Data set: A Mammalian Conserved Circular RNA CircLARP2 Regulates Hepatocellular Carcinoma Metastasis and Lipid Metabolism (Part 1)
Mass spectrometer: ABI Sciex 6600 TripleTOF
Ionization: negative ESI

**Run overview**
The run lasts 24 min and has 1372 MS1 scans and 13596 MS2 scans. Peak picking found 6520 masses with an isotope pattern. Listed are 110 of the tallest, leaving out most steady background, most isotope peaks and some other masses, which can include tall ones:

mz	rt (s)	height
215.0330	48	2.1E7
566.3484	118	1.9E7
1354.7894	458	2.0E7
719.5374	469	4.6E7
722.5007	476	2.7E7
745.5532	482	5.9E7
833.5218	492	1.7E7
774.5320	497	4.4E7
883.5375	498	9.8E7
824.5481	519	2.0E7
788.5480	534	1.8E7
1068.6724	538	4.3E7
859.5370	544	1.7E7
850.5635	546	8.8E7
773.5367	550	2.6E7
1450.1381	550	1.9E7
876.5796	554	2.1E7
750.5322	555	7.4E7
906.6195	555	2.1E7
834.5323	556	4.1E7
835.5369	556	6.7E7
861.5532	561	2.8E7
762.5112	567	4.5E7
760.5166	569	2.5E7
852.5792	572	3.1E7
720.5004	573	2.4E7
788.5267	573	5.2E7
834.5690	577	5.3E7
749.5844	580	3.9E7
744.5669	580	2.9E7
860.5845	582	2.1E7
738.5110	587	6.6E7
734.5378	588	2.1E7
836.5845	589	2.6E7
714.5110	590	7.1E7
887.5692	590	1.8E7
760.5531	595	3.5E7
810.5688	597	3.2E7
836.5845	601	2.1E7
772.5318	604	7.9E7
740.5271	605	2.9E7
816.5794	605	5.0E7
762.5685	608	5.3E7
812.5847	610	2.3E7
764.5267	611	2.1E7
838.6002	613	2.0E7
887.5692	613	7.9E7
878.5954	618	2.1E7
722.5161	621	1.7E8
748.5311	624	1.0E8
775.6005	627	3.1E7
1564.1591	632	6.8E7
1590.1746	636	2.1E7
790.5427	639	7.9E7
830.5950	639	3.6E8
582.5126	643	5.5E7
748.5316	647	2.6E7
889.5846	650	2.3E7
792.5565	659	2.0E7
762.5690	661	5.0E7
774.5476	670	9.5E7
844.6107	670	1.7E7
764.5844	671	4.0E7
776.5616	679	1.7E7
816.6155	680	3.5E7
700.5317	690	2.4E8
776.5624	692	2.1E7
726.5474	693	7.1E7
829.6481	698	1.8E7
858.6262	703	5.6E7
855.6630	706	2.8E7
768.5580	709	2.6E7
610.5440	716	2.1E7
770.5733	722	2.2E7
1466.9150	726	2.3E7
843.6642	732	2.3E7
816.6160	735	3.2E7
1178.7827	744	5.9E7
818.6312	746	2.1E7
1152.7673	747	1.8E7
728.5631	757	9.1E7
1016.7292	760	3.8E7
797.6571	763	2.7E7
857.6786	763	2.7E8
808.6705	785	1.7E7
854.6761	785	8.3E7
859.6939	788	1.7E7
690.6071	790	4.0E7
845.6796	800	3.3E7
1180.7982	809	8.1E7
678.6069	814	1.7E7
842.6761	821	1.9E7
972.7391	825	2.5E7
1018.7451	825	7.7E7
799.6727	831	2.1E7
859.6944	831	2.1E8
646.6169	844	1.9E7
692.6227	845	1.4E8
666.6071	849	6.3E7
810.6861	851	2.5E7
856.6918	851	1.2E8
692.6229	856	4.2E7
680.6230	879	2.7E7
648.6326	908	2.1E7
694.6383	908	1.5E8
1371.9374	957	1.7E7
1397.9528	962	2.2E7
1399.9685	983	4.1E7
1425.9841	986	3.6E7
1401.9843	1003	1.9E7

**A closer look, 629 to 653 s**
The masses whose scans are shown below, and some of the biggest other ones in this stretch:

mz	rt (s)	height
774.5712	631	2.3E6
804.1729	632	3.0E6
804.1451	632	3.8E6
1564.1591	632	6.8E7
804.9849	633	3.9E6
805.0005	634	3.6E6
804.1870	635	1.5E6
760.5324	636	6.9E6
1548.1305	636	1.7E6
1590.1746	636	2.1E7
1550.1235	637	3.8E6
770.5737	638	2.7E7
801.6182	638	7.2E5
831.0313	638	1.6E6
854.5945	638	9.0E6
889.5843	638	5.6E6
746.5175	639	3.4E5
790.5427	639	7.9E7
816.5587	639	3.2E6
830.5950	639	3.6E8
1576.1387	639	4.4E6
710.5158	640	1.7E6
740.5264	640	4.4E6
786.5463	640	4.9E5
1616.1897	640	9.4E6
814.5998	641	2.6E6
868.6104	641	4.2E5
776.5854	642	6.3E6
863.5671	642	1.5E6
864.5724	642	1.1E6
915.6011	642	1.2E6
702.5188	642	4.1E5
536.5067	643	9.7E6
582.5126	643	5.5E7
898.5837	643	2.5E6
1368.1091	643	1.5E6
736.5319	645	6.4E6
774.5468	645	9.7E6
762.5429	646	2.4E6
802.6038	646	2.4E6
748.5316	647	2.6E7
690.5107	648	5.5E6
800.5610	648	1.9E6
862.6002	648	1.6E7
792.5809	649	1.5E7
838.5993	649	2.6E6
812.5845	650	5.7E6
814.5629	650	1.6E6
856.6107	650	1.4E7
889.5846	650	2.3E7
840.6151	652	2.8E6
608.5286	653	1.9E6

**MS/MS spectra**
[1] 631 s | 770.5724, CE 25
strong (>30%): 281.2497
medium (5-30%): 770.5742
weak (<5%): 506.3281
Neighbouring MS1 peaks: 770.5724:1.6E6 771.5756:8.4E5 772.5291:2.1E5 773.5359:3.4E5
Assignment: Ion C43H81NO8P-, likely [M-H]- of C43H82NO8P; structure open. Estimated probability 0.97. Class: Glycerophospholipids.
Peak formulas, by exact mass:
  770.5742 C43H81NO8P- (precursor)
  281.2497 C18H33O2-
Ranked candidates for C43H82NO8P [M-H]-:
  PE-NMe2(18:1(11Z)/18:1(9Z)), CCCCCCC=CCCCCCCCCCC(=O)OCC(COP(=O)(O)OCCN(C)C)OC(=O)CCCCCCCC=CCCCCCCCC, p=0.11
  not listed, p=0.89

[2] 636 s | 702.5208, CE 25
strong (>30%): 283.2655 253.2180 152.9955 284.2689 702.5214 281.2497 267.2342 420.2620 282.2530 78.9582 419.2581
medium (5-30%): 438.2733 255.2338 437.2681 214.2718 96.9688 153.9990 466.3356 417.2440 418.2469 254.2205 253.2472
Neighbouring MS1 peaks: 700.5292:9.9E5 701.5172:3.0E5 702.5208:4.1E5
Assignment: Probably PA 36:1, C39H75O8P, as [M-H]-. The selected precursor is its M+1 isotope peak. Estimated probability 0.79.

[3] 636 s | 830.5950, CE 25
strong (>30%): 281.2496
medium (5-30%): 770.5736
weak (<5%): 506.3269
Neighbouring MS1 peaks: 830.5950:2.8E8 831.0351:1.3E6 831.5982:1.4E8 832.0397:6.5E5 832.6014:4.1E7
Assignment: Fragments are those of a phosphatidylcholine. Mass fits PC 18:1_18:1, C44H84NO8P, as [M+HCOO]-.
Peak formulas, by exact mass:
  770.5736 C43H81NO8P- (C2H4O2 lost)
  281.2496 C18H33O2-

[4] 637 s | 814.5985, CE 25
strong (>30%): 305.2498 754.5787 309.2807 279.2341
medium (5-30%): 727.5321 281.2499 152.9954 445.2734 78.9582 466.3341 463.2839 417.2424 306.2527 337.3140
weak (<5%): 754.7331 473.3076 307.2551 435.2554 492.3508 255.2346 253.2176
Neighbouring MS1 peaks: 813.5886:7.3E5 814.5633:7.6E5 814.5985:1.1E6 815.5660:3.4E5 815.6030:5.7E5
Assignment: Tentatively the lipid PC O-36:3 (C44H84NO7P, [M+HCOO]-). Estimated probability 0.54.
Peak formulas, by exact mass:
  754.5787 C43H81NO7P- (C2H4O2 lost)
  727.5321 C41H76O8P- (C4H9NO lost)
  463.2839 C23H44O7P-
  445.2734 C23H42O6P-
  417.2424 C21H38O6P-
  309.2807 C20H37O2-
  305.2498 C20H33O2-
  281.2499 C18H33O2-
  279.2341 C18H31O2-
  152.9954 C3H6O5P-

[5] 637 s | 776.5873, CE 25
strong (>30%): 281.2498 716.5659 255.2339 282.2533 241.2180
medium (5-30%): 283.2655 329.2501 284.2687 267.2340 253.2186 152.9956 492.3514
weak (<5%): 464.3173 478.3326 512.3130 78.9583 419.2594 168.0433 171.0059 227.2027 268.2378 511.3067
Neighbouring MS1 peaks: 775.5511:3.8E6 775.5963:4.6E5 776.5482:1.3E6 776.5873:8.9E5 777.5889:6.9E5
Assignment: Tentatively the lipid PC O-33:1 (C41H82NO7P, [M+HCOO]-). A better scan would help confirm this. Estimated probability 0.59. The spectrum may be mixed.
Peak formulas, by exact mass:
  329.2501 C22H33O2-
  283.2655 C18H35O2-
  281.2498 C18H33O2-
  267.2340 C17H31O2-
  255.2339 C16H31O2-
  253.2186 C16H29O2-
  241.2180 C15H29O2-
  152.9956 C3H6O5P-

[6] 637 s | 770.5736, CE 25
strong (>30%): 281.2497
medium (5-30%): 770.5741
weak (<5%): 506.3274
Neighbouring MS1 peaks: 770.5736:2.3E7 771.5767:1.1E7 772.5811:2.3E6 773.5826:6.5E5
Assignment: Elutes with scan 3, which has this ion among its fragments, so it may be a piece broken off in the ion source. Going by this scan only: Ion C43H81NO8P-, likely [M-H]- of C43H82NO8P; structure open. Estimated probability 0.97.
Peak formulas, by exact mass:
  770.5741 C43H81NO8P- (precursor)
  281.2497 C18H33O2-
Ranked candidates for C43H82NO8P [M-H]-:
  PE-NMe2(18:1(11Z)/18:1(9Z)), CCCCCCC=CCCCCCCCCCC(=O)OCC(COP(=O)(O)OCCN(C)C)OC(=O)CCCCCCCC=CCCCCCCCC, p=0.11
  not listed, p=0.89

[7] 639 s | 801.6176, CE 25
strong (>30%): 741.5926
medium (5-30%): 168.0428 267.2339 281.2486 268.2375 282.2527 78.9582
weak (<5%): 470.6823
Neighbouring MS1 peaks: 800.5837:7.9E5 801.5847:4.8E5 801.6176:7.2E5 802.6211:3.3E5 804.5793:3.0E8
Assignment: [M+HCOO]- of SM 38:2;O2, C43H85N2O6P (rule-based lipid annotation). Only the total of carbons and double bonds is known.
Peak formulas, by exact mass:
  741.5926 C42H82N2O6P- (C2H4O2 lost)
  281.2486 C18H33O2-
  267.2339 C17H31O2-
  168.0428 C4H11NO4P-

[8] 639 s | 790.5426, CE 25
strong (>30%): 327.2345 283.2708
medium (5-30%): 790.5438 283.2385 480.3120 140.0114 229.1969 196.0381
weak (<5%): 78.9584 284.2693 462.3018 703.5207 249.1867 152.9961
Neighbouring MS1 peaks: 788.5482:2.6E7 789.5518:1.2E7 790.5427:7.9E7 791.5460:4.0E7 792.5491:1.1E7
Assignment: Ion C45H77NO8P-, likely [M-H]- of C45H78NO8P; structure open. Estimated probability 1.00. Class: Glycerophospholipids.
Peak formulas, by exact mass:
  790.5438 C45H77NO8P- (precursor)
  480.3120 C23H47NO7P-
  327.2345 C22H31O2-
  229.1969 C17H25-
  196.0381 C5H11NO5P-
  140.0114 C2H7NO4P-

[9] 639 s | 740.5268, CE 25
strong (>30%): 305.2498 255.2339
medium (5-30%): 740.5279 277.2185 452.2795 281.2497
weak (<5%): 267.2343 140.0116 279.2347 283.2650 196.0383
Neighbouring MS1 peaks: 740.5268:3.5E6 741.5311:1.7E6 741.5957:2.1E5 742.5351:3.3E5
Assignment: Lipid: PE 16:0_20:3 (C41H76NO8P, [M-H]-). Chain lengths come from the fragments; sn-positions and double-bond positions are open.
Peak formulas, by exact mass:
  740.5279 C41H75NO8P- (precursor)
  452.2795 C21H43NO7P-
  305.2498 C20H33O2-
  281.2497 C18H33O2-
  277.2185 C18H29O2-
  267.2343 C17H31O2-
  255.2339 C16H31O2-

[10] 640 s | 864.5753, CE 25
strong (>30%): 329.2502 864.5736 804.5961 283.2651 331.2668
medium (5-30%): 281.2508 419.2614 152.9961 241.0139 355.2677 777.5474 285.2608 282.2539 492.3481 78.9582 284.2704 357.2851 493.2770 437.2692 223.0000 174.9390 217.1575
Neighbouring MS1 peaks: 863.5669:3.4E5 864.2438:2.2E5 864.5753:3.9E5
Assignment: Best ion formula, uncertain: C45H84O13P-. The selected precursor is its M+1 isotope peak.

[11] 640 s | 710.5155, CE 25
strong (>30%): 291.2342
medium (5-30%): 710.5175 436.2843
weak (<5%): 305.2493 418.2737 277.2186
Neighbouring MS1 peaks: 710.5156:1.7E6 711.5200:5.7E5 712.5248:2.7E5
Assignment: Best ion formula, uncertain: C40H73NO7P-.
Peak formulas, by exact mass:
  710.5175 C40H73NO7P- (precursor)
  436.2843 C21H43NO6P-
  305.2493 C20H33O2-
  291.2342 C19H31O2-

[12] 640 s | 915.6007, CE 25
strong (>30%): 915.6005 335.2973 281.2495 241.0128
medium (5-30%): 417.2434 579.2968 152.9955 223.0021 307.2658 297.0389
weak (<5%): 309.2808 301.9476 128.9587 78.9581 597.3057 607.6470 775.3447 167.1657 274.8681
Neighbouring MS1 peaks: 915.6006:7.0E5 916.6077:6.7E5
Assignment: [M-H]- of PI 18:1_22:2, C49H89O13P (rule-based lipid annotation).
Peak formulas, by exact mass:
  915.6005 C49H88O13P- (precursor)
  597.3057 C27H50O12P-
  579.2968 C27H48O11P-
  417.2434 C21H38O6P-
  335.2973 C22H39O2-
  309.2808 C20H37O2-
  307.2658 C20H35O2-
  297.0389 C9H14O9P-
  281.2495 C18H33O2-
  241.0128 C6H10O8P-
  223.0021 C6H8O7P-
  152.9955 C3H6O5P-

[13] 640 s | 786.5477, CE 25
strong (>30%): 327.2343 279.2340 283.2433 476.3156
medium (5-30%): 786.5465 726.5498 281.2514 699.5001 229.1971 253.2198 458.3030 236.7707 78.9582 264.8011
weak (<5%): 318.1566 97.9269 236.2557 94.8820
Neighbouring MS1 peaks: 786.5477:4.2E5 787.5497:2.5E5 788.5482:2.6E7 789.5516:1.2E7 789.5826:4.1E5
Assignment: Best ion formula, uncertain: C46H77NO7P-.
Peak formulas, by exact mass:
  786.5465 C46H77NO7P- (precursor)
  476.3156 C24H47NO6P-
  327.2343 C22H31O2-
  283.2433 C21H31-
  279.2340 C18H31O2-
  229.1971 C17H25-

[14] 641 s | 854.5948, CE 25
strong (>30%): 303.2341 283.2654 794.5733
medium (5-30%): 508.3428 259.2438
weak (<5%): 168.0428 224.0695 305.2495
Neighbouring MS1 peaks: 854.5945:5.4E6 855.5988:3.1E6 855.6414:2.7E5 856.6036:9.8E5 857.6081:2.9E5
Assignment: [M+HCOO]- of PC 18:0_20:4, C46H84NO8P (rule-based lipid annotation).
Peak formulas, by exact mass:
  794.5733 C45H81NO8P- (C2H4O2 lost)
  508.3428 C25H51NO7P-
  303.2341 C20H31O2-
  283.2654 C18H35O2-
  259.2438 C19H31-

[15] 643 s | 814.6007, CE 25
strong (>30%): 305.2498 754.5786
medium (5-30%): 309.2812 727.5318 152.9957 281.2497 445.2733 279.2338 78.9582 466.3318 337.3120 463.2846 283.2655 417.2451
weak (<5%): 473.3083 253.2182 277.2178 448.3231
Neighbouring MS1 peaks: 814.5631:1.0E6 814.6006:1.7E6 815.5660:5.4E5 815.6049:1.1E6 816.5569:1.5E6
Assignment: Tentatively the lipid PC O-36:3 (C44H84NO7P, [M+HCOO]-). Estimated probability 0.54.
Peak formulas, by exact mass:
  754.5786 C43H81NO7P- (C2H4O2 lost)
  727.5318 C41H76O8P- (C4H9NO lost)
  466.3318 C23H49NO6P-
  463.2846 C23H44O7P-
  445.2733 C23H42O6P-
  417.2451 C28H33O3-
  337.3120 C22H41O2-
  309.2812 C20H37O2-
  305.2498 C20H33O2-
  283.2655 C18H35O2-
  281.2497 C18H33O2-
  279.2338 C18H31O2-
  152.9957 C3H6O5P-

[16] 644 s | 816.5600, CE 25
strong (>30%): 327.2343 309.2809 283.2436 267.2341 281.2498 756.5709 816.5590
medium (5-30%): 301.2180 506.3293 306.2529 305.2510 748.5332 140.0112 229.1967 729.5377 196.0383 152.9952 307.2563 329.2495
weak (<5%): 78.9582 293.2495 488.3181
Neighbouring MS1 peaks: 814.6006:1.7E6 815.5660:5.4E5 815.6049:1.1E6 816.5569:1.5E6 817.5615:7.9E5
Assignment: [M-H]- of PE 20:1_22:6, C47H80NO8P (rule-based lipid annotation).
Peak formulas, by exact mass:
  816.5590 C47H79NO8P- (precursor)
  748.5332 C43H75NO7P- (C4H4O lost)
  506.3293 C32H44NO4-
  329.2495 C22H33O2-
  327.2343 C22H31O2-
  309.2809 C20H37O2-
  301.2180 C20H29O2-
  293.2495 C19H33O2-
  283.2436 C21H31-
  281.2498 C18H33O2-
  267.2341 C17H31O2-
  229.1967 C17H25-
  196.0383 C5H11NO5P-

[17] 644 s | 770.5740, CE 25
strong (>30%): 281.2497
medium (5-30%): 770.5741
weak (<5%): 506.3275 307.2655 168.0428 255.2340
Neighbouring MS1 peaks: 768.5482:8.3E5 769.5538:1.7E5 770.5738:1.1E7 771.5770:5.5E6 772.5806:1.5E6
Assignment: Appears at about the same time as scan 3, whose fragments include this mass, so it may be a piece broken off in the ion source. Without that clue: Ion C43H81NO8P-, likely [M-H]- of C43H82NO8P; structure open. Estimated probability 0.97.
Peak formulas, by exact mass:
  770.5741 C43H81NO8P- (precursor)
  281.2497 C18H33O2-
Ranked candidates for C43H82NO8P [M-H]-:
  PE-NMe2(18:1(11Z)/18:1(9Z)), CCCCCCC=CCCCCCCCCCC(=O)OCC(COP(=O)(O)OCCN(C)C)OC(=O)CCCCCCCC=CCCCCCCCC, p=0.11
  not listed, p=0.89

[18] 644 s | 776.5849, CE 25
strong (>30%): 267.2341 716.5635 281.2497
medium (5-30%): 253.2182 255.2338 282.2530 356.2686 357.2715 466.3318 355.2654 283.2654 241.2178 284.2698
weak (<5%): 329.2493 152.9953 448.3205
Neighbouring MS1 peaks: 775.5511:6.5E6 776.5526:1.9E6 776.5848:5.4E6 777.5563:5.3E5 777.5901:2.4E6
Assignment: Tentatively the lipid PC O-33:1 (C41H82NO7P, [M+HCOO]-). Estimated probability 0.64.
Peak formulas, by exact mass:
  716.5635 C40H79NO7P- (C2H4O2 lost)
  466.3318 C23H49NO6P-
  355.2654 C24H35O2-
  283.2654 C18H35O2-
  281.2497 C18H33O2-
  267.2341 C17H31O2-
  255.2338 C16H31O2-
  253.2182 C16H29O2-
  241.2178 C15H29O2-

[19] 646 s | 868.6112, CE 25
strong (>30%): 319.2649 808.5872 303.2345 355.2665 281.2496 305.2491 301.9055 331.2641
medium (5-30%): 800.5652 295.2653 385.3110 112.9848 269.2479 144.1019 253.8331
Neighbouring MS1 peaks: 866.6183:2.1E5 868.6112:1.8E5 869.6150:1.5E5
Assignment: phosphatidylcholine; PC 39:4; C47H86NO8P; [M+HCOO]-.
Peak formulas, by exact mass:
  808.5872 C46H83NO8P- (C2H4O2 lost)
  355.2665 C24H35O2-
  319.2649 C21H35O2-
  305.2491 C20H33O2-
  303.2345 C20H31O2-
  295.2653 C19H35O2-
  281.2496 C18H33O2-

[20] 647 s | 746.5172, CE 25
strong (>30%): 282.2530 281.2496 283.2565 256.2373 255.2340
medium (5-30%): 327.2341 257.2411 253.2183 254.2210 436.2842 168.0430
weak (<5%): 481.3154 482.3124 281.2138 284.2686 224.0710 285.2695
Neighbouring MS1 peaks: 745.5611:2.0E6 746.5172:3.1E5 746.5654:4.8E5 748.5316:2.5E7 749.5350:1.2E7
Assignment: Best ion formula, uncertain: C43H73NO7P-. Estimated probability 0.57. The spectrum may be mixed.
Peak formulas, by exact mass:
  436.2842 C21H43NO6P-
  327.2341 C22H31O2-
  281.2496 C18H33O2-
  255.2340 C16H31O2-
  253.2183 C16H29O2-
  168.0430 C4H11NO4P-

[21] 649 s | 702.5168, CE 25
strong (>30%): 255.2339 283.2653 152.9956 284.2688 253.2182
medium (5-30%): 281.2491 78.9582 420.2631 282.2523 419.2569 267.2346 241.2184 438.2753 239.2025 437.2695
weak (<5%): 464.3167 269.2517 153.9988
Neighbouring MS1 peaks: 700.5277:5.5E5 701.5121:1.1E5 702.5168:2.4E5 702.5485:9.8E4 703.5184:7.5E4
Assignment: Probably PA 36:1, C39H75O8P, as [M-H]-. The selected precursor is its M+1 isotope peak. Estimated probability 0.89.

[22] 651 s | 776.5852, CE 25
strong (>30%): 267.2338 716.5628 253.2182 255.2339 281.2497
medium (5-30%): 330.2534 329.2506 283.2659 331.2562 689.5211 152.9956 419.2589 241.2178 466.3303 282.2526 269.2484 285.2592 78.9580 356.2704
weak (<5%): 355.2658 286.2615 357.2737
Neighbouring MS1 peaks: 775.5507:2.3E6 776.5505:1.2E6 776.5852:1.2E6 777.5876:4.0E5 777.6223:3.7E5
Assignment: Tentatively the lipid PC O-33:1 (C41H82NO7P, [M+HCOO]-). Estimated probability 0.63. The spectrum may be mixed.
Peak formulas, by exact mass:
  716.5628 C40H79NO7P- (C2H4O2 lost)
  419.2589 C21H40O6P-
  355.2658 C24H35O2-
  329.2506 C22H33O2-
  285.2592 C21H33-
  283.2659 C18H35O2-
  281.2497 C18H33O2-
  267.2338 C17H31O2-
  255.2339 C16H31O2-
  253.2182 C16H29O2-
  241.2178 C15H29O2-
  152.9956 C3H6O5P-

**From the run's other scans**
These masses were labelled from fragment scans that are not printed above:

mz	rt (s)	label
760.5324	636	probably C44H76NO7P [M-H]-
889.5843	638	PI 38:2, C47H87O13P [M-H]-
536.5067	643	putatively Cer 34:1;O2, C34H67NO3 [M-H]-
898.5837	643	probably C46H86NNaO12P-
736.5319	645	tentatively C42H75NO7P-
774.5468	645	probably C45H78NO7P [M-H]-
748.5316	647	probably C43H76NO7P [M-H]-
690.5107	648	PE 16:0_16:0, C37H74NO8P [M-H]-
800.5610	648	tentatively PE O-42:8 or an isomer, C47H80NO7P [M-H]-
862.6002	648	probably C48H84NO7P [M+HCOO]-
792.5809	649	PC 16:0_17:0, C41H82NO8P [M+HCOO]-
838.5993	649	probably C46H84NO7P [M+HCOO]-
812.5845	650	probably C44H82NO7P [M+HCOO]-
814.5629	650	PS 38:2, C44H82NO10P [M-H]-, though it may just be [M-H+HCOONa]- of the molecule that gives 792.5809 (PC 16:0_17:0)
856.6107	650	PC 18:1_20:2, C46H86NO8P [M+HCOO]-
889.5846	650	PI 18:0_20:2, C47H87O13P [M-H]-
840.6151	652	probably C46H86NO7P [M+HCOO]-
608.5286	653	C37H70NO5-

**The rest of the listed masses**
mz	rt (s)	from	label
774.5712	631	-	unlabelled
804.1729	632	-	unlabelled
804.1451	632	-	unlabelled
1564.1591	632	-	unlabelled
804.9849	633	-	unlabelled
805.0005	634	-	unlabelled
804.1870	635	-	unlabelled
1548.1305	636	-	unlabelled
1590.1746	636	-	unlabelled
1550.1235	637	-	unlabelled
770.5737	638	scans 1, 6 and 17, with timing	C43H81NO8P-, probably an in-source fragment of the molecule that gives 830.5950 (PC 18:1_18:1)
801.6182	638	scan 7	SM 38:2;O2, C43H85N2O6P [M+HCOO]-
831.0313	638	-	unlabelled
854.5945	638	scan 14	PC 18:0_20:4, C46H84NO8P [M+HCOO]-
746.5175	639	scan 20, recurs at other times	tentatively C43H73NO7P- (the spectrum may be mixed) (perhaps background, or a peak's tail)
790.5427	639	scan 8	probably C45H78NO8P [M-H]-
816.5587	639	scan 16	PE 20:1_22:6, C47H80NO8P [M-H]-
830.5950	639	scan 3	PC 18:1_18:1, C44H84NO8P [M+HCOO]-
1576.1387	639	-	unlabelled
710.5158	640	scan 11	tentatively C40H73NO7P-
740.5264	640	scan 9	PE 16:0_20:3, C41H76NO8P [M-H]-
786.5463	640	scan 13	tentatively C46H77NO7P-
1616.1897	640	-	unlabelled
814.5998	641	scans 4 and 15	tentatively PC O-36:3, C44H84NO7P [M+HCOO]-
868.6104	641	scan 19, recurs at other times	PC 39:4, C47H86NO8P [M+HCOO]- (perhaps background, or a peak's tail)
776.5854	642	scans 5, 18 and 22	tentatively PC O-33:1, C41H82NO7P [M+HCOO]- (the spectrum may be mixed)
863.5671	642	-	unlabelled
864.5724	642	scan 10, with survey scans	probably an isotope peak of 863.5671
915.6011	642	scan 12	PI 18:1_22:2, C49H89O13P [M-H]-
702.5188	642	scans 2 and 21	perhaps an isotope peak of C39H74O8P-
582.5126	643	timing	probably [M+HCOO]- of the molecule that gives 536.5067 (putatively Cer 34:1;O2)
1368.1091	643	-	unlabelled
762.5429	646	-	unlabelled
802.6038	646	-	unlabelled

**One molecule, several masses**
- At 639 s, 2 masses probably come from one molecule, PC 18:1_18:1 (C44H84NO8P): 830.5950 [M+HCOO]- and 770.5737 fragment.
- At 643 s, 2 masses probably come from one molecule, putatively Cer 34:1;O2 (C34H67NO3): 536.5067 [M-H]- and 582.5126 [M+HCOO]-.